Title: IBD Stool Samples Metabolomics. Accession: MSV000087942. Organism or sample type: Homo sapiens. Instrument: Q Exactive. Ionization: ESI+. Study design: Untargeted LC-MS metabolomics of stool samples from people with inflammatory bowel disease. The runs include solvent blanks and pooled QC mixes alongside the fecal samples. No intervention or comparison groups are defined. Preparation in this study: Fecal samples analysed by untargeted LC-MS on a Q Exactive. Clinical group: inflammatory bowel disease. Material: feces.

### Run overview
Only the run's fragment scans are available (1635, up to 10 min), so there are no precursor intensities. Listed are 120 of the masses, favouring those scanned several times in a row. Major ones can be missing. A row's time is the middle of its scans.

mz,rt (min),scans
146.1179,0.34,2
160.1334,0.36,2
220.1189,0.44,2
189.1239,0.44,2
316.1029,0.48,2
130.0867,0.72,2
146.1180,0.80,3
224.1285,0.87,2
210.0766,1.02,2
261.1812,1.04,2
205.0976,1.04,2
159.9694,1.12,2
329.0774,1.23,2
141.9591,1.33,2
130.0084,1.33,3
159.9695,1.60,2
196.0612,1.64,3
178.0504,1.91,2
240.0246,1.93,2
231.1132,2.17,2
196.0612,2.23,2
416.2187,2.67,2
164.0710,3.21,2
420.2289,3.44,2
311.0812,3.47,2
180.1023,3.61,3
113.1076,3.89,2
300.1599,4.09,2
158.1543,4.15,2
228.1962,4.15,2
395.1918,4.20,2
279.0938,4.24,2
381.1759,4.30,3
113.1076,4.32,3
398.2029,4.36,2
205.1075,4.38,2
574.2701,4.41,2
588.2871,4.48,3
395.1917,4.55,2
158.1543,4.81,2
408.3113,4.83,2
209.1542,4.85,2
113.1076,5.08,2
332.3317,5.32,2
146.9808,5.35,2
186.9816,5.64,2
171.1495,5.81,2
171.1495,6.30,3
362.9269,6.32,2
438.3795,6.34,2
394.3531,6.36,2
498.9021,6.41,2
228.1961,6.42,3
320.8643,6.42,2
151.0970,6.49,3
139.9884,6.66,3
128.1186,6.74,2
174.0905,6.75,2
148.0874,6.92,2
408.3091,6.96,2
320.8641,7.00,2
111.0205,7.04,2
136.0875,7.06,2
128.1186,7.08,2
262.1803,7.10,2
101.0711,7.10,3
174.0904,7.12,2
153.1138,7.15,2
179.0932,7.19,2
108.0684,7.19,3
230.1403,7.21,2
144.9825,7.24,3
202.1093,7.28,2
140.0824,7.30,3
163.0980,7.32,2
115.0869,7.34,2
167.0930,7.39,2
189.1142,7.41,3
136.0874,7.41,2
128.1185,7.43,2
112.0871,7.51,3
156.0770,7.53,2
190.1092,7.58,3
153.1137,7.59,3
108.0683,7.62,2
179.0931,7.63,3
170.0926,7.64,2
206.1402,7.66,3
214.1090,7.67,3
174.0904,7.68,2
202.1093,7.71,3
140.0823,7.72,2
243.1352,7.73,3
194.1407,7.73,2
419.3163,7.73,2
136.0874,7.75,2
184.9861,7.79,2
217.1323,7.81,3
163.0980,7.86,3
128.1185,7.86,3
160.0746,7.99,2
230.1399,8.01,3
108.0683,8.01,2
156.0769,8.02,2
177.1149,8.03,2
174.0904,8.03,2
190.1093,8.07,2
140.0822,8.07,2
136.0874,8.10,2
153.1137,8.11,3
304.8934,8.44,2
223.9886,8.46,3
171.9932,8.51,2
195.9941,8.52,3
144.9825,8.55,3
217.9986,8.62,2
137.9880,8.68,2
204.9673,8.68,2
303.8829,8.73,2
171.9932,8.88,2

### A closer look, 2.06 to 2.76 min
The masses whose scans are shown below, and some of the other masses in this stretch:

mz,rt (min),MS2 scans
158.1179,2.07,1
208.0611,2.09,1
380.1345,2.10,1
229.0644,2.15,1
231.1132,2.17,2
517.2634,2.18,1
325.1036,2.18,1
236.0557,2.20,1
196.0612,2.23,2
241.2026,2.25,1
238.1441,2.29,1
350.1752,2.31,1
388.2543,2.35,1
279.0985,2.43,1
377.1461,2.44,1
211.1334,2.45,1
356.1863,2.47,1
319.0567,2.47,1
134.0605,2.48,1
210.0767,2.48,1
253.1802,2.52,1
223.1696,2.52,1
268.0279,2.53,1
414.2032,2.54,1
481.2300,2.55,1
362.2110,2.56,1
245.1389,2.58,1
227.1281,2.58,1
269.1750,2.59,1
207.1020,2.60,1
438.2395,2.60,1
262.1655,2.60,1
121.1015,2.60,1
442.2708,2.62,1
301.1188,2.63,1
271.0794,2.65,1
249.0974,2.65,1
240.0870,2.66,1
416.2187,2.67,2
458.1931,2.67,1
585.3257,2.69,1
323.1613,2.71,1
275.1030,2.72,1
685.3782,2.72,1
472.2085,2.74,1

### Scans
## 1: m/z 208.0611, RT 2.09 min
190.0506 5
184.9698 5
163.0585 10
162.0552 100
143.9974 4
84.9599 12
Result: C10H10NO4+; most likely C10H9NO4 as [M+H]+. No structure assigned.
Peak formulas, by exact mass:
162.0552 C9H8NO2+ loss of CH2O2
190.0506 C10H8NO3+ loss of H2O

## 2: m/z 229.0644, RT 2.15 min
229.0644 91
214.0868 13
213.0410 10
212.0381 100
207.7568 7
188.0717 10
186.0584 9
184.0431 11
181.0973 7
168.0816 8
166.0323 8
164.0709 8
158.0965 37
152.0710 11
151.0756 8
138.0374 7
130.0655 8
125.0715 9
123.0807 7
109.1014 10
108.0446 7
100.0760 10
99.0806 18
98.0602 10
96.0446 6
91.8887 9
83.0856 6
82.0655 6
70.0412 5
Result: Best ion formula, uncertain: C9H13N2O3S+.
Peak formulas, by exact mass:
82.0655 C5H8N+ loss of C4H5NO3S
83.0856 C6H11+ loss of C3H2N2O3S
96.0446 C5H6NO+ loss of C4H7NO2S
98.0602 C5H8NO+ loss of C4H5NO2S
99.0806 C6H11O+ loss of C3H2N2O2S
100.0760 C5H10NO+ loss of C4H3NO2S
108.0446 C6H6NO+ loss of C3H7NO2S
109.1014 C8H13+ loss of CN2O3S
123.0807 C8H11O+ loss of CH2N2O2S
125.0715 C6H9N2O+ loss of C3H4O2S
130.0655 C9H8N+
138.0374 C7H8NS+ loss of C2H5NO3
151.0756 C9H11O2+ loss of H2N2OS
152.0710 C8H10NO2+ loss of CH3NOS
164.0709 C9H10NO2+ loss of H3NOS
166.0323 C8H8NOS+ loss of CH5NO2
181.0973 C9H13N2O2+ loss of OS
184.0431 C8H10NO2S+ loss of CH3NO
186.0584 C8H12NO2S+ loss of HNCO
212.0381 C9H10NO3S+ loss of NH3
229.0644 C9H13N2O3S+ precursor

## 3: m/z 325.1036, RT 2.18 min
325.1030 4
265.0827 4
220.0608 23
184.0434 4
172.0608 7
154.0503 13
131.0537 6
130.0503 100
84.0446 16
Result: C14H17N2O7+; most likely C14H16N2O7 as [M+H]+. No structure assigned.
Structure candidates for C14H16N2O7 [M+H]+, most likely first:
CC(=O)NC(CCC(=O)Nc1ccc(O)c(C(=O)O)c1)C(=O)O (in silico): 0.15
CC(=O)NC(CCC(=O)Nc1cc(O)cc(C(=O)O)c1)C(=O)O (in silico): 0.03
other: 0.82
Peak formulas, by exact mass:
84.0446 C4H6NO+
130.0503 C5H8NO3+ loss of C9H9NO4
154.0503 C7H8NO3+ loss of C7H9NO4
172.0608 C7H10NO4+ loss of C7H7NO3
220.0608 C11H10NO4+ loss of C3H7NO3
265.0827 C12H13N2O5+ loss of C2H4O2
325.1030 C14H17N2O7+ precursor

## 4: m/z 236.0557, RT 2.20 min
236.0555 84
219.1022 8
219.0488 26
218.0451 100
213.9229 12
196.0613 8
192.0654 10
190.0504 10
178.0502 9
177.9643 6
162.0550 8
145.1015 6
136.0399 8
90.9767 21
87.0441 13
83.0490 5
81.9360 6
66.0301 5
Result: C11H10NO5+; most likely C11H9NO5 as [M+H]+. No structure assigned.
Structure candidates, most likely first:
2-(2,5-dioxopyrrolidin-1-yl)-5-hydroxybenzoic acid, O=C(O)c1cc(O)ccc1N1C(=O)CCC1=O as [M+H]+: 0.07
5-(3-carboxypropanoylamino)-2-hydroxybenzoic acid, O=C(O)CCC(=O)Nc1ccc(O)c(C(=O)O)c1 as [M+H-H2O]+: 0.05
5-(2,5-dioxopyrrolidin-1-yl)-2-hydroxybenzoic acid, O=C(O)c1cc(N2C(=O)CCC2=O)ccc1O as [M+H]+ (in silico): 0.04
other: 0.84
Peak formulas, by exact mass:
83.0490 C5H7O+ loss of C6H3NO4
136.0399 C7H6NO2+ loss of C4H4O3
162.0550 C9H8NO2+ loss of C2H2O3
178.0502 C9H8NO3+ loss of C2H2O2
190.0504 C10H8NO3+ loss of CH2O2
192.0654 C10H10NO3+ loss of CO2
218.0451 C11H8NO4+ loss of H2O
236.0555 C11H10NO5+ precursor

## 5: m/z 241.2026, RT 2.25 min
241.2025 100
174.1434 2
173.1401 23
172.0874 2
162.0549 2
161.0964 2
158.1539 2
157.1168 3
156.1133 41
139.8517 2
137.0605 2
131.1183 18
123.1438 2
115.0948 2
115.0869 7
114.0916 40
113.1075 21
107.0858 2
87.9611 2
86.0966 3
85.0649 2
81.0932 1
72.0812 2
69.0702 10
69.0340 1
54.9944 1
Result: C12H25N4O+; most likely C12H24N4O as [M+H]+. No structure assigned.
Structure candidates for C12H24N4O [M+H]+, most likely first:
CC(=O)NCCCCNC(N)=NCC=C(C)C: 0.29
CC(=O)NCCCCN(CC=C(C)C)C(=N)N: 0.24
other: 0.47
Peak formulas, by exact mass:
69.0702 C5H9+ loss of C7H16N4O
72.0812 C4H10N+ loss of C8H15N3O
85.0649 C5H9O+ loss of C7H16N4
86.0966 C5H12N+ loss of C7H13N3O
107.0858 C8H11+ loss of C4H14N4O
113.1075 C6H13N2+ loss of C6H12N2O
114.0916 C6H12NO+ loss of C6H13N3
115.0869 C5H11N2O+ loss of C7H14N2
131.1183 C6H15N2O+ loss of C6H10N2
156.1133 C7H14N3O+ loss of C5H11N
158.1539 C9H20NO+ loss of C3H5N3
173.1401 C7H17N4O+ loss of C5H8
241.2025 C12H25N4O+ precursor

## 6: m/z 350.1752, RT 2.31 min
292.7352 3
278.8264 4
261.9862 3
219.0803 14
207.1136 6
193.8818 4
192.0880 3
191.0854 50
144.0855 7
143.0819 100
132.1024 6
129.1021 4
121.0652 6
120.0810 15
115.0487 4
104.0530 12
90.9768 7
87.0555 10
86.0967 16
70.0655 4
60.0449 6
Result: C14H28N3O5S+; most likely C14H27N3O5S as [M+H]+. No structure assigned.
Structure candidates for C14H27N3O5S [M+H]+, most likely first:
Ser-Met-Leu, CSCCC(NC(=O)C(N)CO)C(=O)NC(CC(C)C)C(=O)O: 0.20
Ser-Met-Ile, CCC(C)C(NC(=O)C(CCSC)NC(=O)C(N)CO)C(=O)O: 0.10
other: 0.70
Peak formulas, by exact mass:
60.0449 C2H6NO+
70.0655 C4H8N+
86.0967 C5H12N+
87.0555 C3H7N2O+
104.0530 C4H10NS+
120.0810 C8H10N+
121.0652 C8H9O+
132.1024 C6H14NO2+
143.0819 C6H11N2O2+
191.0854 C7H15N2O2S+ loss of C7H13NO3
207.1136 C11H15N2O2+
219.0803 C8H15N2O3S+ loss of C6H13NO2

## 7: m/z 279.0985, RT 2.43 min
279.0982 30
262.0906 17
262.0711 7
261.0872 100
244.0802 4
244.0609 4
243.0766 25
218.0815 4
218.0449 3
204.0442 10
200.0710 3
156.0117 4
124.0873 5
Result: Composition C13H15N2O5+; not identified further.
Peak formulas, by exact mass:
243.0766 C13H11N2O3+ loss of 2 H2O
244.0609 C13H10NO4+ loss of H2O + NH3
261.0872 C13H13N2O4+ loss of H2O
262.0711 C13H12NO5+ loss of NH3
279.0982 C13H15N2O5+ precursor

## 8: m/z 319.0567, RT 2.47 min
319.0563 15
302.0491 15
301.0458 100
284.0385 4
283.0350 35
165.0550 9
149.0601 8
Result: C14H11N2O7+; most likely C14H10N2O7 as [M+H]+. No structure assigned.
Structure candidates for C14H10N2O7 [M+H]+, most likely first:
O=C(O)c1cc(N=Nc2cc(C(=O)O)c(O)cc2O)ccc1O (in silico): 0.06
O=C(O)c1cc(N=Nc2ccc(O)c(C(=O)O)c2O)ccc1O (in silico): 0.03
Nc1c(O)cc(N=C2C(=O)C=CC=C2C(=O)O)c(O)c1C(=O)O: 0.03
other: 0.88
Peak formulas, by exact mass:
301.0458 C14H9N2O6+ loss of H2O
319.0563 C14H11N2O7+ precursor

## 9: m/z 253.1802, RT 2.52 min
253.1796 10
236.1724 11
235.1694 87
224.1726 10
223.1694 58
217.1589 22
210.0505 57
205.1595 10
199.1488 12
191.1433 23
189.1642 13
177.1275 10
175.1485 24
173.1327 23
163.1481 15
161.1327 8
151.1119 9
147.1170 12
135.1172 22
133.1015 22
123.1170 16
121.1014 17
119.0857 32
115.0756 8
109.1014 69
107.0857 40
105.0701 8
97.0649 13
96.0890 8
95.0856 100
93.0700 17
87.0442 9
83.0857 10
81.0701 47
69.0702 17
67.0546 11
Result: C15H25O3+; most likely C15H24O3 as [M+H]+. No structure assigned.
Peak formulas, by exact mass:
67.0546 C5H7+ loss of C10H18O3
69.0702 C5H9+ loss of C10H16O3
81.0701 C6H9+ loss of C9H16O3
83.0857 C6H11+ loss of C9H14O3
87.0442 C4H7O2+ loss of C11H18O
93.0700 C7H9+ loss of C8H16O3
95.0856 C7H11+ loss of C8H14O3
97.0649 C6H9O+ loss of C9H16O2
105.0701 C8H9+ loss of C7H16O3
107.0857 C8H11+ loss of C7H14O3
109.1014 C8H13+ loss of C7H12O3
115.0756 C6H11O2+ loss of C9H14O
119.0857 C9H11+ loss of C6H14O3
121.1014 C9H13+ loss of C6H12O3
123.1170 C9H15+ loss of C6H10O3
133.1015 C10H13+ loss of C5H12O3
135.1172 C10H15+ loss of C5H10O3
147.1170 C11H15+ loss of C4H10O3
151.1119 C10H15O+ loss of C5H10O2
161.1327 C12H17+ loss of C3H8O3
163.1481 C12H19+ loss of C3H6O3
173.1327 C13H17+
175.1485 C13H19+ loss of C2H6O3
177.1275 C12H17O+ loss of C3H8O2
189.1642 C14H21+ loss of CH2O2 + H2O
191.1433 C13H19O+ loss of C2H6O2
199.1488 C15H19+ loss of 3 H2O
205.1595 C14H21O+ loss of CH4O2
217.1589 C15H21O+ loss of 2 H2O
223.1694 C14H23O2+ loss of CH2O
235.1694 C15H23O2+ loss of H2O
253.1796 C15H25O3+ precursor

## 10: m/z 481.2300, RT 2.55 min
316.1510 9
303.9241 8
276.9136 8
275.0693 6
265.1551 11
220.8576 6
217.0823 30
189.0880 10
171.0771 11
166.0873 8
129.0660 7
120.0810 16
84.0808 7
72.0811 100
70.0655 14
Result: C22H33N4O8+; most likely C22H32N4O8 as [M+H]+. No structure assigned. A better scan would help confirm this.
Peak formulas, by exact mass:
70.0655 C4H8N+
72.0811 C4H10N+
84.0808 C5H10N+
120.0810 C8H10N+
129.0660 C5H9N2O2+
166.0873 C9H12NO2+
171.0771 C7H11N2O3+
189.0880 C7H13N2O4+
217.0823 C8H13N2O5+
265.1551 C14H21N2O3+
316.1510 C13H22N3O6+ loss of C9H11NO2

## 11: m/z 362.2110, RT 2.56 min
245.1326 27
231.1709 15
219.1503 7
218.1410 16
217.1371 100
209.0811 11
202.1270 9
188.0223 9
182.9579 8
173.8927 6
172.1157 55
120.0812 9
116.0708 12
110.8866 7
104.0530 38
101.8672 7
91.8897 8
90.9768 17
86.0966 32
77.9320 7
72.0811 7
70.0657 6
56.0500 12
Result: C16H32N3O4S+; most likely C16H31N3O4S as [M+H]+. No structure assigned.
Peak formulas, by exact mass:
56.0500 C3H6N+
70.0657 C4H8N+
72.0811 C4H10N+
86.0966 C5H12N+
104.0530 C4H10NS+
116.0708 C5H10NO2+
120.0812 C8H10N+
172.1157 C9H18NS+ loss of C7H14N2O4
202.1270 C10H20NOS+ loss of C6H12N2O3
217.1371 C10H21N2OS+ loss of C6H11NO3
219.1503 C13H19N2O+
231.1709 C11H23N2O3+ loss of C5H9NOS
245.1326 C11H21N2O2S+ loss of C5H11NO2

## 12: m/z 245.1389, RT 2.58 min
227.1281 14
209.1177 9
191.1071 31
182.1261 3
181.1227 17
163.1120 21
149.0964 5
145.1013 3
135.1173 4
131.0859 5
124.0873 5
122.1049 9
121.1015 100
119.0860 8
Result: C12H21O5+; most likely C12H20O5 as [M+H]+. No structure assigned.
Peak formulas, by exact mass:
119.0860 C9H11+
121.1015 C9H13+ loss of C3H8O5
131.0859 C10H11+
149.0964 C10H13O+
163.1120 C11H15O+
181.1227 C11H17O2+ loss of CH2O2 + H2O
191.1071 C12H15O2+ loss of 3 H2O
209.1177 C12H17O3+ loss of 2 H2O
227.1281 C12H19O4+ loss of H2O

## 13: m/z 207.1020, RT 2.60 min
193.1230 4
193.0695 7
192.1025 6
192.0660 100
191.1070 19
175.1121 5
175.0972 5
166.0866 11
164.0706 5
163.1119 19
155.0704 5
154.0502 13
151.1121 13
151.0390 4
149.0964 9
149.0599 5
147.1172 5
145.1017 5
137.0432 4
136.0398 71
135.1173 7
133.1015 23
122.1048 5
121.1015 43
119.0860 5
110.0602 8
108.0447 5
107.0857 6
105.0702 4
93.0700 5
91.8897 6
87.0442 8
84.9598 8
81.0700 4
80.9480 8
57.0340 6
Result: Best ion formula, uncertain: C12H15O3+. Much of the strong signal is not assigned to this ion.

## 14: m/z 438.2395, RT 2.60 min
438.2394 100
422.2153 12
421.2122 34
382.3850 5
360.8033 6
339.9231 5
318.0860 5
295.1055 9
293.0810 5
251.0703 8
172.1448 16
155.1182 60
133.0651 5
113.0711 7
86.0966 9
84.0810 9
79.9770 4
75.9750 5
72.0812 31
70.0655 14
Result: Composition C25H32N3O4+; not identified further.
Peak formulas, by exact mass:
70.0655 C4H8N+
72.0812 C4H10N+
84.0810 C5H10N+
86.0966 C5H12N+
113.0711 C5H9N2O+
133.0651 C9H9O+
155.1182 C8H15N2O+
172.1448 C8H18N3O+
251.0703 C16H11O3+ loss of C9H21N3O
293.0810 C18H13O4+ loss of C7H19N3
421.2122 C25H29N2O4+ loss of NH3
438.2394 C25H32N3O4+ precursor

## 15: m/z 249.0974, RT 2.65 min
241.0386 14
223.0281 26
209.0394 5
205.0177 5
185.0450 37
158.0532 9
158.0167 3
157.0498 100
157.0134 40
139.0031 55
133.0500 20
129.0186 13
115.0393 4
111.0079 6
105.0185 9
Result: C10H17O7+; most likely C10H16O7 as [M+H]+. No structure assigned.
Peak formulas, by exact mass:
105.0185 C3H5O4+ loss of C7H12O3
111.0079 C5H3O3+
129.0186 C5H5O4+ loss of C5H12O3
133.0500 C5H9O4+ loss of C5H8O3
157.0498 C7H9O4+ loss of C3H8O3
185.0450 C8H9O5+

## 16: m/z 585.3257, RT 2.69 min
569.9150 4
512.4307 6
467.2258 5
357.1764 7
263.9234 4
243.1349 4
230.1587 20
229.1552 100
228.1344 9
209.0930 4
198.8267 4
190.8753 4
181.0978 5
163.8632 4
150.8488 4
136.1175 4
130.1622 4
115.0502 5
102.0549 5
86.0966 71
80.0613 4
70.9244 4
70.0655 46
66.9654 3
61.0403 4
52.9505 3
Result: C26H45N6O9+; most likely C26H44N6O9 as [M+H]+. No structure assigned.
Peak formulas, by exact mass:
70.0655 C4H8N+
86.0966 C5H12N+
102.0549 C4H8NO2+
115.0502 C4H7N2O2+
181.0978 C9H13N2O2+
209.0930 C10H13N2O3+
228.1344 C10H18N3O3+
229.1552 C11H21N2O3+
357.1764 C15H25N4O6+
467.2258 C20H31N6O7+ loss of C6H14O2

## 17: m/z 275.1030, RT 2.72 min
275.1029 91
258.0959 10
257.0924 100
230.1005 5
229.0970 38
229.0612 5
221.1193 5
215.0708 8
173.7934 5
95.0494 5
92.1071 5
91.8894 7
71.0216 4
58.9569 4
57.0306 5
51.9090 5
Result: C14H15N2O4+; most likely C14H14N2O4 as [M+H]+. No structure assigned.
Peak formulas, by exact mass:
95.0494 C6H7O+ loss of C8H8N2O3
215.0708 C13H11O3+ loss of CH4N2O
229.0612 C12H9N2O3+ loss of C2H6O
229.0970 C13H13N2O2+ loss of CH2O2
257.0924 C14H13N2O3+ loss of H2O
275.1029 C14H15N2O4+ precursor

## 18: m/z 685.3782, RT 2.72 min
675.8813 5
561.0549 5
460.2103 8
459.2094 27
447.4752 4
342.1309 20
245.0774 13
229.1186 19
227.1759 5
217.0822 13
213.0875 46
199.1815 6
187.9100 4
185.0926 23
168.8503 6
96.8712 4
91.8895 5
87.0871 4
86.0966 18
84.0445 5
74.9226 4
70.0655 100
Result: Small ions: 86.0966 C5H12N+, 70.0655 C4H8N+. Commonly read as 86.0966 (leucine or isoleucine immonium), 70.0655 (proline immonium), though other structures fit.

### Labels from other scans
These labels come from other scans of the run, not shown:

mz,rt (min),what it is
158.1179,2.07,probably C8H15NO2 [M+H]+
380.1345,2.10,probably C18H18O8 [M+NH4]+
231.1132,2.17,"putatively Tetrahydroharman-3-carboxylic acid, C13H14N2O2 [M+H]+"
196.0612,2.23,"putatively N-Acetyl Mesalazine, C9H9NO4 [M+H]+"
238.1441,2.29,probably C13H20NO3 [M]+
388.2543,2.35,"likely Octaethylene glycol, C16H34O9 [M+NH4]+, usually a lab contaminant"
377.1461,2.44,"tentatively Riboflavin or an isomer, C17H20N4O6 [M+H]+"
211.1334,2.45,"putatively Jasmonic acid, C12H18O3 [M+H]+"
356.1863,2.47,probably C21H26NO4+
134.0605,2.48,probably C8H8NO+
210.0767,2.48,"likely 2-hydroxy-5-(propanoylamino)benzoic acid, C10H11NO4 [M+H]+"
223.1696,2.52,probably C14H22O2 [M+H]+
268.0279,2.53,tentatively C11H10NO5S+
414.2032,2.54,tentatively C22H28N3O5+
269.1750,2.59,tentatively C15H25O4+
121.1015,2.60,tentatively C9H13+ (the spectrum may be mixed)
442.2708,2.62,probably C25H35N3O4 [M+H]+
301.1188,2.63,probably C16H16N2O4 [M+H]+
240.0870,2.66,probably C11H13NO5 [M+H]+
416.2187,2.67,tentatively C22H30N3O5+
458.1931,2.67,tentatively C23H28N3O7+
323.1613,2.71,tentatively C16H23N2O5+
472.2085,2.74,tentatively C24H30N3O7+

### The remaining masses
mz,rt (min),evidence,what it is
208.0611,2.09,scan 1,probably C10H9NO4 [M+H]+
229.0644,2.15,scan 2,tentatively C9H13N2O3S+
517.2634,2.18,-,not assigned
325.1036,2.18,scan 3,probably C14H16N2O7 [M+H]+
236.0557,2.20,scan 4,probably C11H9NO5 [M+H]+
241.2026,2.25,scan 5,probably C12H24N4O [M+H]+
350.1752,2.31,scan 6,probably C14H27N3O5S [M+H]+
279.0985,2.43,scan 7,C13H15N2O5+
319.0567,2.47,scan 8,probably C14H10N2O7 [M+H]+
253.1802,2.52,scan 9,probably C15H24O3 [M+H]+
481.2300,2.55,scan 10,probably C22H32N4O8 [M+H]+
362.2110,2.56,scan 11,probably C16H31N3O4S [M+H]+
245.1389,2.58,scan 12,probably C12H20O5 [M+H]+
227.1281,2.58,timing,probably [M+H-H2O]+ of the molecule that gives 245.1389 (C12H20O5)
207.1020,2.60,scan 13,tentatively C12H15O3+ (the spectrum may be mixed)
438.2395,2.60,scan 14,C25H32N3O4+
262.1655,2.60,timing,probably [M+NH4]+ of the molecule that gives 245.1389 (C12H20O5)
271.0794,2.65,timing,probably [M+Na]+ of the molecule that gives 249.0974 (C10H16O7)
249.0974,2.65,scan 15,probably C10H16O7 [M+H]+
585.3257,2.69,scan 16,probably C26H44N6O9 [M+H]+
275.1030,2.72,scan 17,probably C14H14N2O4 [M+H]+
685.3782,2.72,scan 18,not assigned

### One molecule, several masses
- At 2.58 min, 3 masses probably come from one molecule, C12H20O5: 245.1389 [M+H]+, 262.1655 [M+NH4]+ and 227.1281 [M+H-H2O]+.
- At 2.65 min, 2 masses probably come from one molecule, C10H16O7: 249.0974 [M+H]+ and 271.0794 [M+Na]+.